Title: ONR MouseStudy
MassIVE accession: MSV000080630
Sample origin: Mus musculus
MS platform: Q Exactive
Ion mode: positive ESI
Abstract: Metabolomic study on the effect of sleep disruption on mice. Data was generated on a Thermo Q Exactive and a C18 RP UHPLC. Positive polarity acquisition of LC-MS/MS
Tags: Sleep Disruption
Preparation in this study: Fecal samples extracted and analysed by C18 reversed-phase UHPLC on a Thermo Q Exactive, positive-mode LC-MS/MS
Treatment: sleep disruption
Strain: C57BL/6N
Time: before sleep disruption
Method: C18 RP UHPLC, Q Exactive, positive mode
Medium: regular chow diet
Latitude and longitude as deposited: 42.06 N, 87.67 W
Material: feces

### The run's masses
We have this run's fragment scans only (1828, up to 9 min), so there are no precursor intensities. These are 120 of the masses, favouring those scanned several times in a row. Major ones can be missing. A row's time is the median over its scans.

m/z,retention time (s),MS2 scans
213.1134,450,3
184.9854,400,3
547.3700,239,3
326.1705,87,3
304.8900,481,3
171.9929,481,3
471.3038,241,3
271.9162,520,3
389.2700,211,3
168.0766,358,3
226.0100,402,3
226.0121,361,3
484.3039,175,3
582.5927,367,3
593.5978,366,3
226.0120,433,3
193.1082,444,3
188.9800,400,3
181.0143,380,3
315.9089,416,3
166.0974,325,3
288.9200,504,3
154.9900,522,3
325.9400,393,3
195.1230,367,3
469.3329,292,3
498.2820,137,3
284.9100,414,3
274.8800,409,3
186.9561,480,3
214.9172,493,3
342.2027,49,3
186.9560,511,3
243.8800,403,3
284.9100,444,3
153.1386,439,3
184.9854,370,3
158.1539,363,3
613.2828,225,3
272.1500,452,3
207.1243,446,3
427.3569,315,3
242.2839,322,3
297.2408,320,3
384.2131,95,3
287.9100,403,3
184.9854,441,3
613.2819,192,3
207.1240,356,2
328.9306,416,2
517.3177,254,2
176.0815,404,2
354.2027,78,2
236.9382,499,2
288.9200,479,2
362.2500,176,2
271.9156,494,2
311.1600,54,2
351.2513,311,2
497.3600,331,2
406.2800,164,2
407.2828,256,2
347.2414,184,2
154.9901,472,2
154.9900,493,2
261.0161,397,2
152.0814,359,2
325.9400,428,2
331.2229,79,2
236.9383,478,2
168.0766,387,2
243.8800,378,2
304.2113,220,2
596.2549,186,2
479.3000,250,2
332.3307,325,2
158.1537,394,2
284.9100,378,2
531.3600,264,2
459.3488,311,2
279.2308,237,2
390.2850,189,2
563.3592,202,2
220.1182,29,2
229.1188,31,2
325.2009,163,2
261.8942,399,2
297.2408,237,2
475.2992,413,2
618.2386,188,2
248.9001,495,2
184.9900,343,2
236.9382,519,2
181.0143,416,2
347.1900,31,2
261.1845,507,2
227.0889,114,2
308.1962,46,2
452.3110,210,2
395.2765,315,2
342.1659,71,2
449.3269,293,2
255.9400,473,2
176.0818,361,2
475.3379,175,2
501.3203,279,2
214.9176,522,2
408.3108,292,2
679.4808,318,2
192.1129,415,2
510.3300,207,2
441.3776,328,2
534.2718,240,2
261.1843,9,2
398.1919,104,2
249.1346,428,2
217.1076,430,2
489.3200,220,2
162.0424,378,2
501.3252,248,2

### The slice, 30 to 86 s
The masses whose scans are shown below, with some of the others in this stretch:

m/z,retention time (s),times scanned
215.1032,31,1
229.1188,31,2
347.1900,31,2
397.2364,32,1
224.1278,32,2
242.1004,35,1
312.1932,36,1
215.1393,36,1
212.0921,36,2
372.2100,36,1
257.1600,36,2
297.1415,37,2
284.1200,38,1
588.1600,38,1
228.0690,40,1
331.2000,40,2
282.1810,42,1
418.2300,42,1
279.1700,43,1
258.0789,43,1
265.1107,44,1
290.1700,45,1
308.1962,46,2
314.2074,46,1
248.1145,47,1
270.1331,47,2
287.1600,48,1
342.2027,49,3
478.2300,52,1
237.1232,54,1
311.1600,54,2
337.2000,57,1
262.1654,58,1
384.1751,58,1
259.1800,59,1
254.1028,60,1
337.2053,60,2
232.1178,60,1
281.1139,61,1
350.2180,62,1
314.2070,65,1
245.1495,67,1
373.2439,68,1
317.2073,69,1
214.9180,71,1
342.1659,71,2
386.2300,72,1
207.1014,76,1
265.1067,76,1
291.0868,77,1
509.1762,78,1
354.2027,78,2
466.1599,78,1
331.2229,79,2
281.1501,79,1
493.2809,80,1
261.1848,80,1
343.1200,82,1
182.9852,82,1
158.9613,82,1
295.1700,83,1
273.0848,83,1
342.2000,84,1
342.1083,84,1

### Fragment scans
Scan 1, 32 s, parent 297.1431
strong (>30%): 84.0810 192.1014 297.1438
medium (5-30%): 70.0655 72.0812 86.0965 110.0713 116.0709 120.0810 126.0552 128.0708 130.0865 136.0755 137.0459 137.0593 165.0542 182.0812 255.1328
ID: C14H21N2O5+; most likely C14H20N2O5 as [M+H]+. No structure assigned. (p = 0.83). Likely class: Carboxylic acids and derivatives. This scan alone may not settle the call.
Structure candidates for C14H20N2O5 [M+H]+, most likely first:
- CC(=O)NC(CCCCn1cc(O)c(=O)cc1C)C(=O)O (in silico): 0.06
- CC(=O)NC(CCCCn1ccc(=O)c(O)c1C)C(=O)O (in silico): 0.04
- CC(=O)NC(CCCCNCC(=O)c1ccco1)C(=O)O (in silico): 0.03
- something else: 0.87
Peaks:
- 297.1438 = C14H21N2O5+ precursor
- 255.1328 = C12H19N2O4+ (C2H2O lost)
- 192.1014 = C11H14NO2+
- 182.0812 = C9H12NO3+
- 165.0542 = C9H9O3+
- 137.0593 = C8H9O2+
- 136.0755 = C8H10NO+
- 130.0865 = C6H12NO2+
- 128.0708 = C6H10NO2+
- 126.0552 = C6H8NO2+
- 120.0810 = C8H10N+
- 116.0709 = C5H10NO2+
- 86.0965 = C5H12N+
- 84.0810 = C5H10N+
- 72.0812 = C4H10N+
- 70.0655 = C4H8N+

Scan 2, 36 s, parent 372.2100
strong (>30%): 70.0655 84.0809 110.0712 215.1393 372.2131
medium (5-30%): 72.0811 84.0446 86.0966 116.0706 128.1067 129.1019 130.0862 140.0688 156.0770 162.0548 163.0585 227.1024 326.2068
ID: C17H30N3O6+; most likely C17H29N3O6 as [M+H]+. No structure assigned. (p = 0.70).
Peaks:
- 372.2131 = C17H30N3O6+ precursor
- 326.2068 = C16H28N3O4+ (CH2O2 lost)
- 227.1024 = C10H15N2O4+
- 215.1393 = C10H19N2O3+
- 162.0548 = C9H8NO2+
- 156.0770 = C6H10N3O2+
- 130.0862 = C6H12NO2+
- 129.1019 = C6H13N2O+
- 128.1067 = C7H14NO+
- 116.0706 = C5H10NO2+
- 110.0712 = C5H8N3+
- 86.0966 = C5H12N+
- 84.0809 = C5H10N+
- 84.0446 = C4H6NO+
- 72.0811 = C4H10N+
- 70.0655 = C4H8N+

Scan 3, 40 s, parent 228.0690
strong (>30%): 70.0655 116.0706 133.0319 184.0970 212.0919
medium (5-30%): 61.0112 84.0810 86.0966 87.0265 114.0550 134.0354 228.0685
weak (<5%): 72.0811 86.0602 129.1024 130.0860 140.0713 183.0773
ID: Best ion formula, uncertain: C10H14NO3S+. The call may need more than this one scan. (p = 0.68).
Structure candidates for C10H14NO3S [M]+, most likely first:
- CSCCC(C(=O)O)[n+]1cccc(O)c1 (in silico): 0.13
- something else: 0.87
Peaks:
- 228.0685 = C10H14NO3S+ precursor
- 184.0970 = C9H14NO3+ (CS lost)
- 140.0713 = C7H10NO2+ (C3H4OS lost)
- 133.0319 = C5H9O2S+ (C5H5NO lost)
- 116.0706 = C5H10NO2+
- 114.0550 = C5H8NO2+
- 87.0265 = C4H7S+
- 86.0602 = C4H8NO+
- 84.0810 = C5H10N+
- 72.0811 = C4H10N+
- 70.0655 = C4H8N+
- 61.0112 = C2H5S+

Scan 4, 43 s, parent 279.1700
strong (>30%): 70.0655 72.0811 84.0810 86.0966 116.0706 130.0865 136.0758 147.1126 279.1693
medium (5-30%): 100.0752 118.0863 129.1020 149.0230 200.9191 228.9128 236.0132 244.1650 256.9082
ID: Best ion formula, uncertain: C15H23N2O3+. (p = 0.70).
Peaks:
- 279.1693 = C15H23N2O3+ precursor
- 149.0230 = C8H5O3+
- 147.1126 = C6H15N2O2+
- 136.0758 = C8H10NO+
- 130.0865 = C6H12NO2+
- 129.1020 = C6H13N2O+
- 118.0863 = C5H12NO2+
- 116.0706 = C5H10NO2+
- 100.0752 = C5H10NO+
- 86.0966 = C5H12N+
- 84.0810 = C5H10N+
- 72.0811 = C4H10N+
- 70.0655 = C4H8N+

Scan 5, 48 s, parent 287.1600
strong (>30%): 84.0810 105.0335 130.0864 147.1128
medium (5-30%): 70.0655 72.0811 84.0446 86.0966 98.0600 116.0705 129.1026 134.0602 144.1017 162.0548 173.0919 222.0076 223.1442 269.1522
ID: C13H23N2O5+; most likely C13H22N2O5 as [M+H]+. No structure assigned. (p = 0.74).
Peaks:
- 223.1442 = C12H19N2O2+ (CH2O2 + H2O lost)
- 173.0919 = C7H13N2O3+
- 147.1128 = C6H15N2O2+
- 144.1017 = C7H14NO2+
- 134.0602 = C8H8NO+
- 130.0864 = C6H12NO2+
- 129.1026 = C6H13N2O+
- 116.0705 = C5H10NO2+
- 105.0335 = C7H5O+
- 98.0600 = C5H8NO+
- 86.0966 = C5H12N+
- 84.0810 = C5H10N+
- 84.0446 = C4H6NO+
- 72.0811 = C4H10N+
- 70.0655 = C4H8N+

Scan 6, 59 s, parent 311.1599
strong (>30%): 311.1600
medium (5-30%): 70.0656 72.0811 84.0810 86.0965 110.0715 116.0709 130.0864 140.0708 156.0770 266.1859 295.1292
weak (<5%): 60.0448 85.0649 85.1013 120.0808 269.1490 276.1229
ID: Best ion formula, uncertain: C15H23N2O5+. (p = 0.86).
Peaks:
- 311.1600 = C15H23N2O5+ precursor
- 295.1292 = C14H19N2O5+ (CH4 lost)
- 276.1229 = C15H18NO4+ (H2O + NH3 lost)
- 269.1490 = C13H21N2O4+ (C2H2O lost)
- 140.0708 = C7H10NO2+
- 130.0864 = C6H12NO2+
- 120.0808 = C8H10N+
- 116.0709 = C5H10NO2+
- 86.0965 = C5H12N+
- 85.1013 = C6H13+
- 85.0649 = C5H9O+
- 84.0810 = C5H10N+
- 72.0811 = C4H10N+
- 70.0656 = C4H8N+
- 60.0448 = C2H6NO+

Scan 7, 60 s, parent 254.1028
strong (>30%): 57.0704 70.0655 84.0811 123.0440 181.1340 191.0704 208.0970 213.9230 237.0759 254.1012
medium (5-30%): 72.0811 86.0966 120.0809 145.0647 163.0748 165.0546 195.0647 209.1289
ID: Best ion formula, uncertain: C12H16NO5+. (p = 0.81). Likely class: Carboxylic acids and derivatives.
Peaks:
- 254.1012 = C12H16NO5+ precursor
- 237.0759 = C12H13O5+ (NH3 lost)
- 208.0970 = C11H14NO3+ (CH2O2 lost)
- 195.0647 = C10H11O4+ (C2H5NO lost)
- 191.0704 = C11H11O3+ (CH5NO2 lost)
- 165.0546 = C9H9O3+ (C3H7NO2 lost)
- 163.0748 = C10H11O2+ (C2H5NO3 lost)
- 145.0647 = C10H9O+
- 123.0440 = C7H7O2+
- 120.0809 = C8H10N+
- 86.0966 = C5H12N+
- 84.0811 = C5H10N+
- 72.0811 = C4H10N+
- 70.0655 = C4H8N+
- 57.0704 = C4H9+

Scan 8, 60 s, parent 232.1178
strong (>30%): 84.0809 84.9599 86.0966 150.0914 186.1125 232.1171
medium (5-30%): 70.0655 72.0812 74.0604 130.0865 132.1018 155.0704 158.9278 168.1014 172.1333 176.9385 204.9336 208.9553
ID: C10H18NO5+; most likely C10H17NO5 as [M+H]+. No structure assigned. (p = 0.94). Likely class: Carboxylic acids and derivatives.
Peaks:
- 232.1171 = C10H18NO5+ precursor
- 186.1125 = C9H16NO3+ (CH2O2 lost)
- 168.1014 = C9H14NO2+ (CH2O2 + H2O lost)
- 155.0704 = C8H11O3+ (C2H7NO2 lost)
- 150.0914 = C9H12NO+
- 132.1018 = C6H14NO2+
- 130.0865 = C6H12NO2+
- 86.0966 = C5H12N+
- 84.0809 = C5H10N+
- 74.0604 = C3H8NO+
- 72.0812 = C4H10N+
- 70.0655 = C4H8N+

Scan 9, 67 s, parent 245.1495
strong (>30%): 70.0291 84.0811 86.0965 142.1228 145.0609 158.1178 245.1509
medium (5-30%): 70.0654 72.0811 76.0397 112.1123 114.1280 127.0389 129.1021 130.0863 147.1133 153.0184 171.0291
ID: C11H21N2O4+; most likely C11H20N2O4 as [M+H]+. No structure assigned. (p = 0.94). Likely class: Carboxylic acids and derivatives.
Peaks:
- 245.1509 = C11H21N2O4+ precursor
- 158.1178 = C8H16NO2+ (C3H5NO2 lost)
- 147.1133 = C6H15N2O2+ (C5H6O2 lost)
- 145.0609 = C5H9N2O3+
- 142.1228 = C8H16NO+
- 130.0863 = C6H12NO2+
- 129.1021 = C6H13N2O+
- 127.0389 = C6H7O3+
- 114.1280 = C7H16N+
- 112.1123 = C7H14N+
- 86.0965 = C5H12N+
- 84.0811 = C5H10N+
- 76.0397 = C2H6NO2+
- 72.0811 = C4H10N+
- 70.0654 = C4H8N+
- 70.0291 = C3H4NO+

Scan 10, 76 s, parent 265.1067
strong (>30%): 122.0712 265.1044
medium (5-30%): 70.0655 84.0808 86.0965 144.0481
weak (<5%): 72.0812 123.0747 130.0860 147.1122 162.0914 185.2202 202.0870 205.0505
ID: By mass alone: 86.0965 C5H12N+, 84.0808 C5H10N+, 70.0655 C4H8N+. No confident formula. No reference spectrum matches.

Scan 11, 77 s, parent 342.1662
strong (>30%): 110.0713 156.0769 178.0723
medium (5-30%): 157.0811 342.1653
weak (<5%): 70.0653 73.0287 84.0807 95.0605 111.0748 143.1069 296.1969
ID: Best ion formula, uncertain: C15H24N3O6+. The call may need more than this one scan. (p = 0.70).
Structure candidates for C15H23N3O6 [M+H]+, most likely first:
- Pro-Glu-Pro, O=C(O)CCC(NC(=O)C1CCCN1)C(=O)N1CCCC1C(=O)O: 0.38
- something else: 0.62
Peaks:
- 342.1653 = C15H24N3O6+ precursor
- 178.0723 = C6H12NO5+
- 156.0769 = C6H10N3O2+
- 143.1069 = C8H15O2+
- 110.0713 = C5H8N3+
- 73.0287 = C3H5O2+

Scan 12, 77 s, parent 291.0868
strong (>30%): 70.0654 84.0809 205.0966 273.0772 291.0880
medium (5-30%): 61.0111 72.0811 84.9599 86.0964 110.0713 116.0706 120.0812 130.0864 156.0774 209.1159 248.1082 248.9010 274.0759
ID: Precursor loses H2O to 273.0772. By mass alone: 120.0812 C8H10N+, 116.0706 C5H10NO2+, 86.0964 C5H12N+, 84.0809 C5H10N+, 72.0811 C4H10N+, 70.0654 C4H8N+. Candidate ion formulas, none certain: C13H17ClN2NaO2+ 0.10. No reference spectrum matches.

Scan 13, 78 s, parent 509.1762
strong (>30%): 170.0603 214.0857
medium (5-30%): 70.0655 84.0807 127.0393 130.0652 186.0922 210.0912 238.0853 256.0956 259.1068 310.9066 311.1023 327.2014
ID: By mass alone: 130.0652 C9H8N+, 84.0807 C5H10N+, 70.0655 C4H8N+. Candidate ion formulas, none certain: C23H29N2O11+ 0.14. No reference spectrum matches.

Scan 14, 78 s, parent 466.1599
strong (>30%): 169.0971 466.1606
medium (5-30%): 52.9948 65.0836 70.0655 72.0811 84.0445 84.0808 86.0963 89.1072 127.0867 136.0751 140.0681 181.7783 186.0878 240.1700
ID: By mass alone: 89.1072 C4H13N2+, 86.0963 C5H12N+, 84.0808 C5H10N+, 84.0445 C4H6NO+, 72.0811 C4H10N+, 70.0655 C4H8N+. Candidate ion formulas, none certain: C24H24N3O7+ 0.22. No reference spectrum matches.

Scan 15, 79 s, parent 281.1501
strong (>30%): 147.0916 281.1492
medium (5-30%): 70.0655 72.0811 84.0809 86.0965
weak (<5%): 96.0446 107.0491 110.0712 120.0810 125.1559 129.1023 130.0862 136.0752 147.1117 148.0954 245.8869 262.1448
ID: C14H21N2O4+; most likely C14H20N2O4 as [M+H]+. No structure assigned. (p = 0.72).
Peaks:
- 281.1492 = C14H21N2O4+ precursor
- 147.1117 = C6H15N2O2+
- 147.0916 = C9H11N2+
- 136.0752 = C8H10NO+
- 130.0862 = C6H12NO2+
- 129.1023 = C6H13N2O+
- 120.0810 = C8H10N+
- 86.0965 = C5H12N+
- 84.0809 = C5H10N+
- 72.0811 = C4H10N+
- 70.0655 = C4H8N+

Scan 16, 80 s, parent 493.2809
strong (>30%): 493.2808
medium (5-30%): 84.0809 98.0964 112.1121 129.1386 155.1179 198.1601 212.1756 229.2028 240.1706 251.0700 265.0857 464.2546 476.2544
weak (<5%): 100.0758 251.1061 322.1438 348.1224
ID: [M+H]+ of C28H36N4O4; a weak lead is O=C1C2c3cc(ccc3OC2c2ccc(O)cc2)C2CC(O)=NCCCN1CCCCNCCCN2 or something close to it. (p = 0.52). Likely class: 2-arylbenzofuran flavonoids.
Structure candidates for C28H36N4O4 [M+H]+, most likely first:
- O=C1C2c3cc(ccc3OC2c2ccc(O)cc2)C2CC(O)=NCCCN1CCCCNCCCN2: 0.42
- O=C1CC2NCCCNCCCCN(CCCN1)C(=O)C1c3c(cccc32)OC1c1ccc(O)cc1: 0.13
- O=C1CC2NCCCNCCCCN(CCCN1)C(=O)C=Cc1ccc(O)c(c1)Oc1ccc2cc1: 0.06
- something else: 0.39
Peaks:
- 493.2808 = C28H37N4O4+ precursor
- 476.2544 = C28H34N3O4+ (NH3 lost)
- 464.2546 = C27H34N3O4+ (CH3N lost)
- 348.1224 = C21H18NO4+
- 322.1438 = C20H20NO3+
- 265.0857 = C17H13O3+
- 251.1061 = C17H15O2+
- 251.0700 = C16H11O3+
- 240.1706 = C12H22N3O2+
- 229.2028 = C11H25N4O+
- 212.1756 = C11H22N3O+
- 198.1601 = C10H20N3O+
- 155.1179 = C8H15N2O+
- 129.1386 = C7H17N2+
- 112.1121 = C7H14N+
- 100.0758 = C5H10NO+
- 98.0964 = C6H12N+
- 84.0809 = C5H10N+

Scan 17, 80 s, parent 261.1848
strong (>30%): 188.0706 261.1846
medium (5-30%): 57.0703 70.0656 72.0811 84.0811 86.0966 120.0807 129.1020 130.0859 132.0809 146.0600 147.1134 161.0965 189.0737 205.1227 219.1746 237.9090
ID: Precursor loses C2H2O to 219.1746, C4H8 to 205.1227. By mass alone: 86.0966 C5H12N+, 84.0811 C5H10N+, 72.0811 C4H10N+, 70.0656 C4H8N+, 57.0703 C4H9+. No confident formula. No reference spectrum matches.

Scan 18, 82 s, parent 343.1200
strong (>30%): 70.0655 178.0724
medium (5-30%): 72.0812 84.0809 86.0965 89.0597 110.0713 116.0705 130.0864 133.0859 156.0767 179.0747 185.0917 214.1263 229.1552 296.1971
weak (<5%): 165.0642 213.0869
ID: By mass alone: 116.0705 C5H10NO2+, 89.0597 C4H9O2+, 86.0965 C5H12N+, 84.0809 C5H10N+, 72.0812 C4H10N+, 70.0655 C4H8N+. No confident formula. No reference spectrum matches.

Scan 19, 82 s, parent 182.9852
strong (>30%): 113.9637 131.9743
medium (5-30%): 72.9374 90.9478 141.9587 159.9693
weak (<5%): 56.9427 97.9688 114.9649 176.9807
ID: Reads as inorganic or metal-containing ion. (p = 0.80)

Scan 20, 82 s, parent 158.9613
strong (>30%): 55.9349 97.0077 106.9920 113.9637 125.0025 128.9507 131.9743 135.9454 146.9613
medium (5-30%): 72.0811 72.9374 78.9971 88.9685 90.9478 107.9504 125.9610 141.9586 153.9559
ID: Reads as salt cluster ion. (p = 0.80)

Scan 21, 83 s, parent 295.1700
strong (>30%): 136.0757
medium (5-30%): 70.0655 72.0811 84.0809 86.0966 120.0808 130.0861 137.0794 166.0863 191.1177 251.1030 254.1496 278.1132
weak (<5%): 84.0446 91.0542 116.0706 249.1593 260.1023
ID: By mass alone: 120.0808 C8H10N+, 86.0966 C5H12N+, 84.0809 C5H10N+, 72.0811 C4H10N+, 70.0655 C4H8N+. No confident formula. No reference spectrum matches.

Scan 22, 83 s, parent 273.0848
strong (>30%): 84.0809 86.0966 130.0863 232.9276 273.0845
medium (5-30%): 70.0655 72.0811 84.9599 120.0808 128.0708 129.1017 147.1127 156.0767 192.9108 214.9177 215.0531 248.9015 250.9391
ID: By mass alone: 120.0808 C8H10N+, 86.0966 C5H12N+, 84.0809 C5H10N+, 72.0811 C4H10N+, 70.0655 C4H8N+. No confident formula. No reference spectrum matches.

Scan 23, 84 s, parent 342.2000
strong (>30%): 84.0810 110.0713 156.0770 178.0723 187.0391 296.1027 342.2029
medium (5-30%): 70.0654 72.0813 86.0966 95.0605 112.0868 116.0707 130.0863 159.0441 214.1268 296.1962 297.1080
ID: Best ion formula, uncertain: C16H28N3O5+. (p = 0.72).
Peaks:
- 342.2029 = C16H28N3O5+ precursor
- 296.1962 = C15H26N3O3+ (CH2O2 lost)
- 187.0391 = C11H7O3+
- 178.0723 = C6H12NO5+
- 159.0441 = C10H7O2+
- 156.0770 = C6H10N3O2+
- 130.0863 = C6H12NO2+
- 116.0707 = C5H10NO2+
- 112.0868 = C5H10N3+
- 110.0713 = C5H8N3+
- 95.0605 = C5H7N2+
- 86.0966 = C5H12N+
- 84.0810 = C5H10N+
- 72.0813 = C4H10N+
- 70.0654 = C4H8N+

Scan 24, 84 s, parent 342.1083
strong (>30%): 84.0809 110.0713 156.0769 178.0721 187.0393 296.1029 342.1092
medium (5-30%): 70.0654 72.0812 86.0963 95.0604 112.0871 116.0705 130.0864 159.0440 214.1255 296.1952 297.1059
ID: C17H16N3O5+; most likely C17H15N3O5 as [M+H]+. No structure assigned. (p = 0.73).
Peaks:
- 342.1092 = C17H16N3O5+ precursor
- 296.1029 = C16H14N3O3+ (CH2O2 lost)
- 187.0393 = C11H7O3+
- 159.0440 = C10H7O2+
- 156.0769 = C6H10N3O2+
- 116.0705 = C5H10NO2+
- 112.0871 = C5H10N3+
- 110.0713 = C5H8N3+
- 95.0604 = C5H7N2+
- 84.0809 = C5H10N+
- 70.0654 = C4H8N+

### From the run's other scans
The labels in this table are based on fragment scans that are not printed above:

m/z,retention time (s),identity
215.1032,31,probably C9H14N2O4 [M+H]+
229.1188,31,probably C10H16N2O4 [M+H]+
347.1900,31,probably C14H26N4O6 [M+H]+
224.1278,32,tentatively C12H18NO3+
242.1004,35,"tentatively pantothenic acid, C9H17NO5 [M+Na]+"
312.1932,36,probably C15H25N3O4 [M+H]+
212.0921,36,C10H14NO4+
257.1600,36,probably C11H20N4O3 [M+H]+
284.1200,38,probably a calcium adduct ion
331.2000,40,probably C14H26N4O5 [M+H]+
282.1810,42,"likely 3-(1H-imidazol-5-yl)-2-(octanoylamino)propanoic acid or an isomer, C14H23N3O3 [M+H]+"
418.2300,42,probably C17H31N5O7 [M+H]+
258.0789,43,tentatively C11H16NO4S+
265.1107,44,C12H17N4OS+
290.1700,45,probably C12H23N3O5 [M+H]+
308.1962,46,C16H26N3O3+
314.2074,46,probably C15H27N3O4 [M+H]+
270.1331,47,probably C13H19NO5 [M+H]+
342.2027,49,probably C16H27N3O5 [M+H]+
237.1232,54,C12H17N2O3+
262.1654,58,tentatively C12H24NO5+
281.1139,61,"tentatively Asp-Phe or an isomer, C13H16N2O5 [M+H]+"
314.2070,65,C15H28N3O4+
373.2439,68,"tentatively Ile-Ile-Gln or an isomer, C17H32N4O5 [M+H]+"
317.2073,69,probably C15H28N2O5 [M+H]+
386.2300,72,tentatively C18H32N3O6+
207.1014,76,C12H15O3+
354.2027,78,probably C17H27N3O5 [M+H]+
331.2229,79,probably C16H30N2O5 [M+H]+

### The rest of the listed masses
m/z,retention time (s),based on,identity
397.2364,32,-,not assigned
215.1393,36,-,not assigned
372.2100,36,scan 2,probably C17H29N3O6 [M+H]+
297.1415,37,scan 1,probably C14H20N2O5 [M+H]+
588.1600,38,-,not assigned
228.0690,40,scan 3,tentatively C10H14NO3S+
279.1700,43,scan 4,tentatively C15H23N2O3+
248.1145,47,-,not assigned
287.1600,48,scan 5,probably C13H22N2O5 [M+H]+
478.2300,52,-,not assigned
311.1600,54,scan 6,tentatively C15H23N2O5+
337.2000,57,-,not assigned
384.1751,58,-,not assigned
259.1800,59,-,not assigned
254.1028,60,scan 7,tentatively C12H16NO5+
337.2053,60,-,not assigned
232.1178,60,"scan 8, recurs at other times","probably C10H17NO5 [M+H]+ (perhaps background, or a peak's tail)"
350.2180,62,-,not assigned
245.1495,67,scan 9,probably C11H20N2O4 [M+H]+
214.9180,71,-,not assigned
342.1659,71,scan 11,tentatively C15H24N3O6+
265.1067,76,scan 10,not assigned
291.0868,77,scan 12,not assigned
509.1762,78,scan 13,not assigned
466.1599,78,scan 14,not assigned
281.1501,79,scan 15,probably C14H20N2O4 [M+H]+
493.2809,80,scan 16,"tentatively O=C1C2c3cc(ccc3OC2c2ccc(O)cc2)C2CC(O)=NCCCN1CCCCNCCCN2 or an isomer, C28H36N4O4 [M+H]+"
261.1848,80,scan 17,not assigned
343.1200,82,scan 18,not assigned
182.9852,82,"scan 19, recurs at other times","probably an inorganic or metal-containing ion (perhaps background, or a peak's tail)"
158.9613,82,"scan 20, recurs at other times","probably a salt cluster ion (perhaps background, or a peak's tail)"
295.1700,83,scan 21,not assigned
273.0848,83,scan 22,not assigned
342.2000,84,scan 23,tentatively C16H28N3O5+
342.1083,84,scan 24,probably C17H15N3O5 [M+H]+